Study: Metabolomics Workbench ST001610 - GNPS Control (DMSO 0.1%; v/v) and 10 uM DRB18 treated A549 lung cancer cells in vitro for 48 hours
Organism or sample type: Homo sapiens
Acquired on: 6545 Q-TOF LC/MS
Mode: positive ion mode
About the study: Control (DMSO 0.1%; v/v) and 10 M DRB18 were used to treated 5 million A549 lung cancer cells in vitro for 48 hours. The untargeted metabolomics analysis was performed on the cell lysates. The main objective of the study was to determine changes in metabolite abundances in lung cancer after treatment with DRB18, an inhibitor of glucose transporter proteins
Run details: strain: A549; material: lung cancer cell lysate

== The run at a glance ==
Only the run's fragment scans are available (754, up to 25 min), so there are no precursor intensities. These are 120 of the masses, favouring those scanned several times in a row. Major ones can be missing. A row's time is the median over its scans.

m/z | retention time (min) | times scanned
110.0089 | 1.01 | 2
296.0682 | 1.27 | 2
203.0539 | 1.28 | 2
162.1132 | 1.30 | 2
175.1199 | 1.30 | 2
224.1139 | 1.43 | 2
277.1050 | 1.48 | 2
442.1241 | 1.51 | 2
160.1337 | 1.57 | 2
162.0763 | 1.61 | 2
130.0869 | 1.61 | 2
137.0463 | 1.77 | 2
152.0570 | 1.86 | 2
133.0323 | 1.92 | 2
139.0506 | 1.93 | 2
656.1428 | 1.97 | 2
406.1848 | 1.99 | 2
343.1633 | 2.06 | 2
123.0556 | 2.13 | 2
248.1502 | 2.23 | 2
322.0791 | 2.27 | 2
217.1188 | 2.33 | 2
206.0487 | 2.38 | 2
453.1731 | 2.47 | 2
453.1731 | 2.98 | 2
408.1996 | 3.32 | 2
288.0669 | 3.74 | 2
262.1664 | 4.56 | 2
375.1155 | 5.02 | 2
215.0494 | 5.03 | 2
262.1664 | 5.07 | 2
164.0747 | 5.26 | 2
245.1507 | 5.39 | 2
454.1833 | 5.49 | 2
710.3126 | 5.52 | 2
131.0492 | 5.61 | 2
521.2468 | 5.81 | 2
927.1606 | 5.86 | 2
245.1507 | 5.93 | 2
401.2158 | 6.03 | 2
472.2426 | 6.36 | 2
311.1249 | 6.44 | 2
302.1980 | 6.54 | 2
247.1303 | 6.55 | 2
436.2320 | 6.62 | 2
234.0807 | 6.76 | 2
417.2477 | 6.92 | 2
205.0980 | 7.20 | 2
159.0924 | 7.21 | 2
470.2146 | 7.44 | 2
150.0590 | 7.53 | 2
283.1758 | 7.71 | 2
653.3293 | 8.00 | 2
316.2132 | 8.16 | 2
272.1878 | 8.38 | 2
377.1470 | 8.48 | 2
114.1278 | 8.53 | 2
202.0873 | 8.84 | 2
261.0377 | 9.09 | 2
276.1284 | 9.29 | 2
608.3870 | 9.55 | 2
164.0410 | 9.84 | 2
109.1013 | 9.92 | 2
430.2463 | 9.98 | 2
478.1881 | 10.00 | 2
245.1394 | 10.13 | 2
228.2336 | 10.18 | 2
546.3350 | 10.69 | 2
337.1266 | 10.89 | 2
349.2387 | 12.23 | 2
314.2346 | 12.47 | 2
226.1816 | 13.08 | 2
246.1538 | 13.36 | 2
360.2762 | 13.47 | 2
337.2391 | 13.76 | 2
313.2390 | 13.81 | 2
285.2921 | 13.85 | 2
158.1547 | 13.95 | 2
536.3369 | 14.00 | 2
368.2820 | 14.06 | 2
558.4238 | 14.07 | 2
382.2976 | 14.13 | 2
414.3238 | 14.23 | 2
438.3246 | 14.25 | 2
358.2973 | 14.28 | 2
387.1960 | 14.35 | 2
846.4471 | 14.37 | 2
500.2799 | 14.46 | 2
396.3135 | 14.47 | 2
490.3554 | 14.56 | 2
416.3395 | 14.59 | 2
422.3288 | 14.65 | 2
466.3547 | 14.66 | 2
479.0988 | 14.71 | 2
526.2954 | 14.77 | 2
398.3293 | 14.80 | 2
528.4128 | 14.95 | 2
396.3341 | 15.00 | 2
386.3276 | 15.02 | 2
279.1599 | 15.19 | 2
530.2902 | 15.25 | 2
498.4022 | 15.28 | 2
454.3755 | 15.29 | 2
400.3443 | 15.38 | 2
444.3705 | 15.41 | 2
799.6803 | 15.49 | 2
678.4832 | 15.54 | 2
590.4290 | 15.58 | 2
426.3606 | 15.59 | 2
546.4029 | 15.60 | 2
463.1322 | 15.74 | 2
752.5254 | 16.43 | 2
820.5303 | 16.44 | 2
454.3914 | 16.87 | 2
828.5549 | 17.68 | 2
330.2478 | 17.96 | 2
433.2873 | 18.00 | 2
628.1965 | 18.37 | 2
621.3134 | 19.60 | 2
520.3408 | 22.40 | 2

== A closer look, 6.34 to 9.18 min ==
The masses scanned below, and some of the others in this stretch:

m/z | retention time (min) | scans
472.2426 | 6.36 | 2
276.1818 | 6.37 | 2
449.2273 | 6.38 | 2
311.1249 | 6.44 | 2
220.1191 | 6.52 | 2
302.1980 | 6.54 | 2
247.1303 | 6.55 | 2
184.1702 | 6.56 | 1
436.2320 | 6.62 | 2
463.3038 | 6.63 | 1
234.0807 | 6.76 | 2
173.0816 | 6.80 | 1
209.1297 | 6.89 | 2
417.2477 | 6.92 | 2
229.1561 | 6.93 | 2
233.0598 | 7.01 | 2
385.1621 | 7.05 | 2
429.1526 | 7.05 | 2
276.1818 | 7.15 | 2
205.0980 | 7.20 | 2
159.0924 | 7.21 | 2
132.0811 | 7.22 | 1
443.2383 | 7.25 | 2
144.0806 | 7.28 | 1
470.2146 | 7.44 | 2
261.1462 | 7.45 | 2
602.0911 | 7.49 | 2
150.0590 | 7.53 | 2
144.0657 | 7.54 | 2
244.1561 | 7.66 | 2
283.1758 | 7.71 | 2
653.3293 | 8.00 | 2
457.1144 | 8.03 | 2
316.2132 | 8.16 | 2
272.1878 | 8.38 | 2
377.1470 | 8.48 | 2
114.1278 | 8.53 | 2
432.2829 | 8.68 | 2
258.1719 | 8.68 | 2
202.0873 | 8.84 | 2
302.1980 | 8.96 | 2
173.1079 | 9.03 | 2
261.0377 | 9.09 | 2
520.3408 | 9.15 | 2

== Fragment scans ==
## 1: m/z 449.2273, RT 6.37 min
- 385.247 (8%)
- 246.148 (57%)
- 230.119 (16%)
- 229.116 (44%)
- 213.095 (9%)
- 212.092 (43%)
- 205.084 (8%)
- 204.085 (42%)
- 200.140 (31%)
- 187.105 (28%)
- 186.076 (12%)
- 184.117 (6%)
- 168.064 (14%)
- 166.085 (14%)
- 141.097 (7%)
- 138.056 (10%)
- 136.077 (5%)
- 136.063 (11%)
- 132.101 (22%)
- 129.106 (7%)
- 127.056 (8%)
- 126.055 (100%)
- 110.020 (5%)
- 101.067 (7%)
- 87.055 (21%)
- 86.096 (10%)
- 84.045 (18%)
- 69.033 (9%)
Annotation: C18H33N4O9+; most likely C18H32N4O9 as [M+H]+. No structure assigned. (p = 0.96).
Structure candidates for C18H32N4O9 [M+H]+, most likely first: CC(=O)NC1C(NC(=O)CC(N)C(=O)NC(CC(C)C)C(=O)O)OC(CO)C(O)C1O (in silico) (0.10) | CCC(C)C(NC(=O)C(N)CC(=O)NC1OC(CO)C(O)C(O)C1NC(C)=O)C(=O)O (in silico) (0.03) | something else (0.87)
Peak formulas, by exact mass: 69.033 = C4H5O+ | 84.045 = C4H6NO+ | 86.096 = C5H12N+ | 87.055 = C3H7N2O+ | 126.055 = C6H8NO2+ | 136.063 = C7H8N2O+• | 136.077 = C8H10NO+ | 138.056 = C7H8NO2+ | 186.076 = C8H12NO4+ | 200.140 = C9H18N3O2+ | 212.092 = C10H14NO4+

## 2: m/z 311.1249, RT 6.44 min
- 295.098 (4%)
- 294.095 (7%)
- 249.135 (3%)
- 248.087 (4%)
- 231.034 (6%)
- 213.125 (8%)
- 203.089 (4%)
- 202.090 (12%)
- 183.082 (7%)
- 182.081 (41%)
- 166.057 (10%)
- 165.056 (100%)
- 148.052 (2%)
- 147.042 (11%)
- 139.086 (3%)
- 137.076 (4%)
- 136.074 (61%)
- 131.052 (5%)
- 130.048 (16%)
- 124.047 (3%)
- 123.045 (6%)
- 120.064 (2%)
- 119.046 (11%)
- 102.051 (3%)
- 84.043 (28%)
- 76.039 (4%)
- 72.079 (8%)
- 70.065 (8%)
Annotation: Best ion formula, uncertain: C12H20N2NaO6+. The call may need more than this one scan. (p = 0.65).
Structure candidates for C12H20N2O6 [M+Na]+, most likely first: CC(=O)NC(CCC(=O)NC(C(=O)O)C(C)C)C(=O)O (in silico) (0.12) | CCCC(NC(=O)CCC(NC(C)=O)C(=O)O)C(=O)O (0.05) | something else (0.83)
Peak formulas, by exact mass: 70.065 = C4H8N+ | 84.043 = C2H7NNaO+ | 123.045 = C7H7O2+ | 130.048 = C3H9NNaO3+ | 136.074 = C6H11NNaO+ | 147.042 = C7H8NaO2+ | 182.081 = C9H12NO3+ | 294.095 = C12H17NNaO6+

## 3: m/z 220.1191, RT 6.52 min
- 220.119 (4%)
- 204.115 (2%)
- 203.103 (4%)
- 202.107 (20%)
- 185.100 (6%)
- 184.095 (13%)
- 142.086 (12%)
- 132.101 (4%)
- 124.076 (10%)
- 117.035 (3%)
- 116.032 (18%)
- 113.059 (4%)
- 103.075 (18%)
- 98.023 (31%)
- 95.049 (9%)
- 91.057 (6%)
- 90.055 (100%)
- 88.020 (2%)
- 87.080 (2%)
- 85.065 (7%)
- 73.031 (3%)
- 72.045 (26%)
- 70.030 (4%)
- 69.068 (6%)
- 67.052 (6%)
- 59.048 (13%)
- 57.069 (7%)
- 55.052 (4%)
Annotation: Putatively pantothenic acid (C9H17NO5, [M+H]+): CC(C)(CO)C(O)C(=O)NCCC(=O)O. Compound class: Organic oxygen compounds > Organooxygen compounds.
Peak formulas, by exact mass: 57.069 = C4H9+ | 70.030 = C3H4NO+ | 72.045 = C3H6NO+ | 85.065 = C5H9O+ | 87.080 = C5H11O+ | 90.055 = C3H8NO2+ | 95.049 = C6H7O+ | 98.023 = C4H4NO2+ | 103.075 = C5H11O2+ from *C(O)C(C)(C)CO | 113.059 = C6H9O2+ | 124.076 = C7H10NO+ | 142.086 = C7H12NO2+ | 202.107 = C9H16NO4+ | 220.119 = C9H18NO5+ (precursor)

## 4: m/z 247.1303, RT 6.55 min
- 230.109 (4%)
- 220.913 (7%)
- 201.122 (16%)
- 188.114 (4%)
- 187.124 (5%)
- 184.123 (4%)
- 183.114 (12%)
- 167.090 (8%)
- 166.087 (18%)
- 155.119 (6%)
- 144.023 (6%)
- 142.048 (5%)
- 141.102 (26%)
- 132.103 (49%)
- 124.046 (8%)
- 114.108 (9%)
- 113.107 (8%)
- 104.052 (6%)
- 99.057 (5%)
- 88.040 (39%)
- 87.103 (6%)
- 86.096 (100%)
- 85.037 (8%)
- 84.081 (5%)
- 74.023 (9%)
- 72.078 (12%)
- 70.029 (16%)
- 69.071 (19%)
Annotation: Formula C10H18N2O5, ion [M+H]+. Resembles aspartylleucine (CC(C)CC(NC(=O)C(N)CC(=O)O)C(=O)O) but not peak for peak; possibly an isomer. Belongs to Organic acids and derivatives / Carboxylic acids and derivatives.
Peak formulas, by exact mass: 70.029 = C3H4NO+ | 84.081 = C5H10N+ | 86.096 = C5H12N+ | 88.040 = C3H6NO2+ | 113.107 = C6H13N2+ | 132.103 = C6H14NO2+ | 141.102 = C7H13N2O+ | 155.119 = C8H15N2O+ | 166.087 = C9H12NO2+ | 183.114 = C9H15N2O2+

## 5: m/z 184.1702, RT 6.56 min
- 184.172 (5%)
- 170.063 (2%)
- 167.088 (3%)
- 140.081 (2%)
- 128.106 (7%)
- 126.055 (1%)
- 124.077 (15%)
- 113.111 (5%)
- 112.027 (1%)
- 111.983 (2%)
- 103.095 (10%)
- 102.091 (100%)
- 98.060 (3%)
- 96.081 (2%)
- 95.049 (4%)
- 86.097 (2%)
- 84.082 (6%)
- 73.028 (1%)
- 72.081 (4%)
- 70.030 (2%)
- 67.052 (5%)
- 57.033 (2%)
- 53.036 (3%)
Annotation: C11H22NO+; most likely C11H21NO as [M+H]+. No structure assigned. (p = 0.82).
Peak formulas, by exact mass: 84.082 = C5H10N+ | 95.049 = C6H7O+ | 102.091 = C5H12NO+ | 184.172 = C11H22NO+ (precursor)

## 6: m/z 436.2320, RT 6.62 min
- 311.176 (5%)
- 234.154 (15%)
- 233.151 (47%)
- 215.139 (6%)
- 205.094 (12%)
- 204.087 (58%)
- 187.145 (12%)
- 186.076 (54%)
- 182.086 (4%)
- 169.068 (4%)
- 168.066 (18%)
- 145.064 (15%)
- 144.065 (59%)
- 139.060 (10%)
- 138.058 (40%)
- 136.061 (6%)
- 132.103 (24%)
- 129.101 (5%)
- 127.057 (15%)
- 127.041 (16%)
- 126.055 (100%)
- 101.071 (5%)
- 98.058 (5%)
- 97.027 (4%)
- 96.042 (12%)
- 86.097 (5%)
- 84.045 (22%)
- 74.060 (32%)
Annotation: C18H34N3O9+; most likely C18H33N3O9 as [M+H]+. No structure assigned. (p = 0.98). Likely class: Organooxygen compounds.
Structure candidates for C18H33N3O9 [M+H]+, most likely first: CC(=O)NC1C(OC(C)C(N)C(=O)NC(CC(C)C)C(=O)O)OC(CO)C(O)C1O (in silico) (0.10) | CCC(C)C(NC(=O)C(N)C(C)OC1OC(CO)C(O)C(O)C1NC(C)=O)C(=O)O (in silico) (0.06) | something else (0.84)
Peak formulas, by exact mass: 74.060 = C3H8NO+ | 84.045 = C4H6NO+ | 86.097 = C5H12N+ | 101.071 = C4H9N2O+ | 126.055 = C6H8NO2+ | 127.041 = C9H5N+• | 132.103 = C6H14NO2+ | 136.061 = C4H10NO4+ | 144.065 = C6H10NO3+ | 145.064 = C8H7N3+• | 168.066 = C8H10NO3+ | 186.076 = C8H12NO4+ | 187.145 = C9H19N2O2+ | 204.087 = C8H14NO5+ | 215.139 = C10H19N2O3+ | 233.151 = C10H21N2O4+

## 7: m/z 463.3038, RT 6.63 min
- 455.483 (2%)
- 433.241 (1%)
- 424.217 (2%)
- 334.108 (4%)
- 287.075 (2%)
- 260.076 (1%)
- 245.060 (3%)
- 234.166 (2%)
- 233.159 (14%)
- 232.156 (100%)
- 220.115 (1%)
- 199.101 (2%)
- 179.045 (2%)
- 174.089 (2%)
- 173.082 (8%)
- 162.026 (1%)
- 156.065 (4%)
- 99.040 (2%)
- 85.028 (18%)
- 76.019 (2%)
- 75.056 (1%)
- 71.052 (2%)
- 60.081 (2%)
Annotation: The ion is C22H43N2O8+. (p = 0.97).
Peak formulas, by exact mass: 85.028 = C4H5O2+ | 232.156 = C11H22NO4+

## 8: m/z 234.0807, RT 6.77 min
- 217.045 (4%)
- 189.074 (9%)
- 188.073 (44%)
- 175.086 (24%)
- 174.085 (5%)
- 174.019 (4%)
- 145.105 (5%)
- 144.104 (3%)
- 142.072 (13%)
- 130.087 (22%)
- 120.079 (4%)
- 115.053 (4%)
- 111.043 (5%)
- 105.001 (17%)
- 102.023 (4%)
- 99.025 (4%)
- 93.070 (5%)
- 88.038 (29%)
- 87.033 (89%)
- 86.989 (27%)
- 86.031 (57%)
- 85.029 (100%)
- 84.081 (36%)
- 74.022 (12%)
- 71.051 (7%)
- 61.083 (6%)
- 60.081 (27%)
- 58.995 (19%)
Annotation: C9H16NO4S+; most likely C9H15NO4S as [M+H]+. No structure assigned. (p = 0.98). Likely class: Carboxylic acids and derivatives.
Structure candidates for C9H15NO4S [M+H]+, most likely first: CC(C)CC1(C(=O)O)NC(C(=O)O)CS1 (in silico) (0.18) | something else (0.82)
Peak formulas, by exact mass: 58.995 = C2H3S+ | 60.081 = C3H10N+ | 84.081 = C5H10N+ | 85.029 = C4H5O2+ | 86.989 = C3H3OS+ | 93.070 = C7H9+ | 105.001 = C3H5O2S+ | 111.043 = C6H7O2+ | 130.087 = C6H12NO2+ | 188.073 = C8H14NO2S+

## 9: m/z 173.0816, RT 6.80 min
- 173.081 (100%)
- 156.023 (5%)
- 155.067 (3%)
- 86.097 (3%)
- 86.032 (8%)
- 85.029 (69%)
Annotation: C8H13O4+; most likely C8H12O4 as [M+H]+. No structure assigned. (p = 0.84).
Peak formulas, by exact mass: 85.029 = C4H5O2+ | 173.081 = C8H13O4+ (precursor)

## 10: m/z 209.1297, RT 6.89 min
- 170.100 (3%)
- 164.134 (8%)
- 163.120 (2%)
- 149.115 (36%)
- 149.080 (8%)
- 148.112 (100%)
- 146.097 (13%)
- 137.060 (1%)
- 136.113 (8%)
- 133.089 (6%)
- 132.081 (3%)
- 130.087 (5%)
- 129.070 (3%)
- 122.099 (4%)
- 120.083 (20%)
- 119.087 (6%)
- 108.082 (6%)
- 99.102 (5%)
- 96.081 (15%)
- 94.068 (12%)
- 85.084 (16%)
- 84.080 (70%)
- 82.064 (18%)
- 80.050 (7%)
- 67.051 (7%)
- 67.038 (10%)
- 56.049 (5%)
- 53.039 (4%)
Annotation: The ion is C11H17N2O2+. (p = 0.95).
Peak formulas, by exact mass: 53.039 = C4H5+ | 56.049 = C3H6N+ | 80.050 = C5H6N+ | 84.080 = C5H10N+ | 96.081 = C6H10N+ | 108.082 = C7H10N+ | 130.087 = C6H12NO2+ | 136.113 = C9H14N+ | 146.097 = C10H12N+ | 148.112 = C10H14N+

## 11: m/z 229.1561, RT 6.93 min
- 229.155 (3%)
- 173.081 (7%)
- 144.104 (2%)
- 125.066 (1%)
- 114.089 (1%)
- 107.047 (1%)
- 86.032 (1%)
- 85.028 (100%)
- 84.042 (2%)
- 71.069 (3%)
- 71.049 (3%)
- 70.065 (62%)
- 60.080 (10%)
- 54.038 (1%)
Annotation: The ion is C11H21N2O3+. (p = 0.98).
Peak formulas, by exact mass: 60.080 = C3H10N+ | 70.065 = C4H8N+ | 85.028 = C4H5O2+ | 229.155 = C11H21N2O3+ (precursor)

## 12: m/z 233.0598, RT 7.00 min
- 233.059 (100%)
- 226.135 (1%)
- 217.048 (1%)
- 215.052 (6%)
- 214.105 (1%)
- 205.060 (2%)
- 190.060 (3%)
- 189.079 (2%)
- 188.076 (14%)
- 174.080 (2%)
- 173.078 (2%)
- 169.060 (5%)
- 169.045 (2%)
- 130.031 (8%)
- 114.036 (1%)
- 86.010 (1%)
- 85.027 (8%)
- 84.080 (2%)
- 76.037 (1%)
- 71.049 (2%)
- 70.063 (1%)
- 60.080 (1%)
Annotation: Small ions: 84.080 C5H10N+, 60.080 C3H10N+. Possible markers: 84.080 (lysine or pipecolate immonium). Formula: undetermined. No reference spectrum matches.

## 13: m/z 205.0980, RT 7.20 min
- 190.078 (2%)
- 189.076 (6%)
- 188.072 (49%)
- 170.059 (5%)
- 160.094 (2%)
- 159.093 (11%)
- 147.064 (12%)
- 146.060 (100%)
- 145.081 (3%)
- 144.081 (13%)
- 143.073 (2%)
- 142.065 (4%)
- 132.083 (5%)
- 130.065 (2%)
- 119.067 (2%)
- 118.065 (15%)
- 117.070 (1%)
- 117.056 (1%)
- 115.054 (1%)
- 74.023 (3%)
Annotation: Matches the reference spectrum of Tryptophan. Formula C11H12N2O2, ion [M+H]+, structure NC(Cc1c[nH]c2ccccc12)C(=O)O. Belongs to Organoheterocyclic compounds > Indoles and derivatives.
Peak formulas, by exact mass: 74.023 = C2H4NO2+ | 115.054 = C9H7+ | 117.070 = C9H9+ | 118.065 = C8H8N+ from *c1c[nH]c2ccccc12 | 130.065 = C9H8N+ indolylmethyl (quinolinium) | 142.065 = C10H8N+ | 144.081 = C10H10N+ | 146.060 = C9H8NO+ | 159.093 = C10H11N2+ tryptophan immonium | 170.059 = C11H8NO+ | 188.072 = C11H10NO2+

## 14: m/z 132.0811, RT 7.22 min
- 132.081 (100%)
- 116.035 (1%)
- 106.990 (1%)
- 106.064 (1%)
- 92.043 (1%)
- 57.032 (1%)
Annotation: Best ion formula, uncertain: C9H10N+.

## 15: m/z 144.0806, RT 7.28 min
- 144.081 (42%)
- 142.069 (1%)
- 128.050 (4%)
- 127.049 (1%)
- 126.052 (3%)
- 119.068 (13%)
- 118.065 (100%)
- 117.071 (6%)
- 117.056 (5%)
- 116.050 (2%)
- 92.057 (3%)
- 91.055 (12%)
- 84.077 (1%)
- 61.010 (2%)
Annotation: Best ion formula, uncertain: C10H10N+. (p = 0.76).
Peak formulas, by exact mass: 91.055 = C7H7+ | 117.071 = C9H9+ | 118.065 = C8H8N+ | 144.081 = C10H10N+ (precursor)

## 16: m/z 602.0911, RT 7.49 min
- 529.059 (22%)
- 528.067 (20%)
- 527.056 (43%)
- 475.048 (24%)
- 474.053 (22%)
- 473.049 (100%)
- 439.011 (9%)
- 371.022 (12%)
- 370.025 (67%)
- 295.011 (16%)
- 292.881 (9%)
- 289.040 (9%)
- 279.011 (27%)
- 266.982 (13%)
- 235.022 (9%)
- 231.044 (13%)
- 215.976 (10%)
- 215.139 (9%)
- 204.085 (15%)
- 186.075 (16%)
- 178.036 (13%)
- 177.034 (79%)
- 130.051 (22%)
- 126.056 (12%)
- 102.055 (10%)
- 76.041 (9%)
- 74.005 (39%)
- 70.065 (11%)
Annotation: Mass differences fit C2H5NO2 to 527.056. Small ions: 102.055 C4H8NO2+, 70.065 C4H8N+. Formula: undetermined. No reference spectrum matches.

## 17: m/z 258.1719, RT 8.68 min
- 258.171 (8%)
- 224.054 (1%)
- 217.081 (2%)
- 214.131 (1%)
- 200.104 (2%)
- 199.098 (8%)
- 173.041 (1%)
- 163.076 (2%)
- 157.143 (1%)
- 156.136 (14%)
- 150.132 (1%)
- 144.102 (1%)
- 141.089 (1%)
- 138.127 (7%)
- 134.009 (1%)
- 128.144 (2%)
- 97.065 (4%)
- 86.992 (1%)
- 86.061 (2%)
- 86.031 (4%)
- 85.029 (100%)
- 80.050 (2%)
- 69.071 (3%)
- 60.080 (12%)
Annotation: Fragments are those of a acylcarnitine. Mass fits CAR 6:1, C13H23NO4, as [M+H]+.
Peak formulas, by exact mass: 60.080 = C3H10N+ | 85.029 = C4H5O2+ | 97.065 = C6H9O+ | 138.127 = C9H16N+ | 199.098 = C10H15O4+ | 258.171 = C13H24NO4+ (precursor)

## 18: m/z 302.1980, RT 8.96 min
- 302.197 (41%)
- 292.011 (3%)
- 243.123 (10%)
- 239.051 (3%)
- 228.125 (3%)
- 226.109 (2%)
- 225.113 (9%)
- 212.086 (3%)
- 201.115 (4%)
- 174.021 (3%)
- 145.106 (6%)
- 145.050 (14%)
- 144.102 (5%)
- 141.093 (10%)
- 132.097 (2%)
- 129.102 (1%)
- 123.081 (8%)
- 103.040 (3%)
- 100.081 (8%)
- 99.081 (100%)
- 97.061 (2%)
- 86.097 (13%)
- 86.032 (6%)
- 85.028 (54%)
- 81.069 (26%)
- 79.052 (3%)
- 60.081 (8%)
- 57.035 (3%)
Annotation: Level 3: CAR 8:1;O | C15H27NO5 | [M+H]+.
Peak formulas, by exact mass: 60.081 = C3H10N+ | 85.028 = C4H5O2+ | 86.097 = C5H12N+ | 99.081 = C6H11O+ | 123.081 = C8H11O+ | 144.102 = C7H14NO2+ | 145.050 = C6H9O4+ | 225.113 = C12H17O4+ | 243.123 = C12H19O5+ | 302.197 = C15H28NO5+ (precursor)

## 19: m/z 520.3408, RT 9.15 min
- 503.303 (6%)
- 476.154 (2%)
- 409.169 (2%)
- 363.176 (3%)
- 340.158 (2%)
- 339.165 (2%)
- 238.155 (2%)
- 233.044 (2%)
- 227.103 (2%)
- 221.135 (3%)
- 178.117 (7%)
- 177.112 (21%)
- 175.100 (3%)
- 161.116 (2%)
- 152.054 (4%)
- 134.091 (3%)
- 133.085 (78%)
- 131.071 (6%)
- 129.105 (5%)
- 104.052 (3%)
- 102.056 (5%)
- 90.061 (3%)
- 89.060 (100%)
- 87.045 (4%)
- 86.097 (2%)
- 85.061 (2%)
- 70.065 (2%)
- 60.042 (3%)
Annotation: Small ions: 131.071 C6H11O3+, 89.060 C4H9O2+. Possible markers: 89.060 (polyethylene glycol unit). Formula: undetermined. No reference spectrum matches.

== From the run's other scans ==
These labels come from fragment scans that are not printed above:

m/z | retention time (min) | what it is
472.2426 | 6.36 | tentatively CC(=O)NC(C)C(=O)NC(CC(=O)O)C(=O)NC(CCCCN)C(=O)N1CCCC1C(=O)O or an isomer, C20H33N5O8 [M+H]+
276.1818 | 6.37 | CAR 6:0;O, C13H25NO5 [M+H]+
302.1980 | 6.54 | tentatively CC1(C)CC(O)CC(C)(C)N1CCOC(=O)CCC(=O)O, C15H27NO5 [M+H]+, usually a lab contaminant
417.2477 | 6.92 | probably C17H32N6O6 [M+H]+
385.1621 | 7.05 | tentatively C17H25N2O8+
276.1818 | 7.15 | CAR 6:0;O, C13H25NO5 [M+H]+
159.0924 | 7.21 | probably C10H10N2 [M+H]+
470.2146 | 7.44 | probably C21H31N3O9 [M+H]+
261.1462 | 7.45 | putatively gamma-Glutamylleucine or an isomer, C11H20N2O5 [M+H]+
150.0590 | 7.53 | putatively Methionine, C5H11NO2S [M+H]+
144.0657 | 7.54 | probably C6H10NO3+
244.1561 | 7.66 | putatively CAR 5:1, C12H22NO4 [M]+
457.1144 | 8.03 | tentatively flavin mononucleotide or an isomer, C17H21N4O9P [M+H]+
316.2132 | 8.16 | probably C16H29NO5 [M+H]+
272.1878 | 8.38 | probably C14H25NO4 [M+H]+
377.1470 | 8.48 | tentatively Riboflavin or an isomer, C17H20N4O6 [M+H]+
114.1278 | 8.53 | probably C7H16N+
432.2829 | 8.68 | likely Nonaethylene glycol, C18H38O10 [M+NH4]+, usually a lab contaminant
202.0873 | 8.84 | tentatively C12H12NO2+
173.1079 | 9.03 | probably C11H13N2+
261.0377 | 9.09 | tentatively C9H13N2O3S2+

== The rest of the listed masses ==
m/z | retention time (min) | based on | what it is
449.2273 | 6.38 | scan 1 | probably C18H32N4O9 [M+H]+
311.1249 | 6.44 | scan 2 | tentatively C12H20N2NaO6+
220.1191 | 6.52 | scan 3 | putatively pantothenic acid, C9H17NO5 [M+H]+
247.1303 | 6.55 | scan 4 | tentatively aspartylleucine or an isomer, C10H18N2O5 [M+H]+
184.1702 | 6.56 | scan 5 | probably C11H21NO [M+H]+
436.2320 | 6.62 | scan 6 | probably C18H33N3O9 [M+H]+
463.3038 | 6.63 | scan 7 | C22H43N2O8+
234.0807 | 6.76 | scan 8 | probably C9H15NO4S [M+H]+
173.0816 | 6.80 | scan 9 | probably C8H12O4 [M+H]+
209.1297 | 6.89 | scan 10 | C11H17N2O2+
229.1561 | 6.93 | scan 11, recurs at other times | C11H21N2O3+ (perhaps background, or a peak's tail)
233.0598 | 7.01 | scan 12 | unknown
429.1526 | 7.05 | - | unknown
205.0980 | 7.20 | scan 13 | putatively Tryptophan, C11H12N2O2 [M+H]+
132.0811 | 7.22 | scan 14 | tentatively C9H10N+
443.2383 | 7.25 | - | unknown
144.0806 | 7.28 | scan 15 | tentatively C10H10N+
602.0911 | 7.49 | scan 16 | unknown
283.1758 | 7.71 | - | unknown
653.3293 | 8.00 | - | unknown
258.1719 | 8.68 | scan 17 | CAR 6:1, C13H23NO4 [M+H]+
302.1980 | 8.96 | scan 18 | CAR 8:1;O, C15H27NO5 [M+H]+
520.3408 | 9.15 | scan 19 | unknown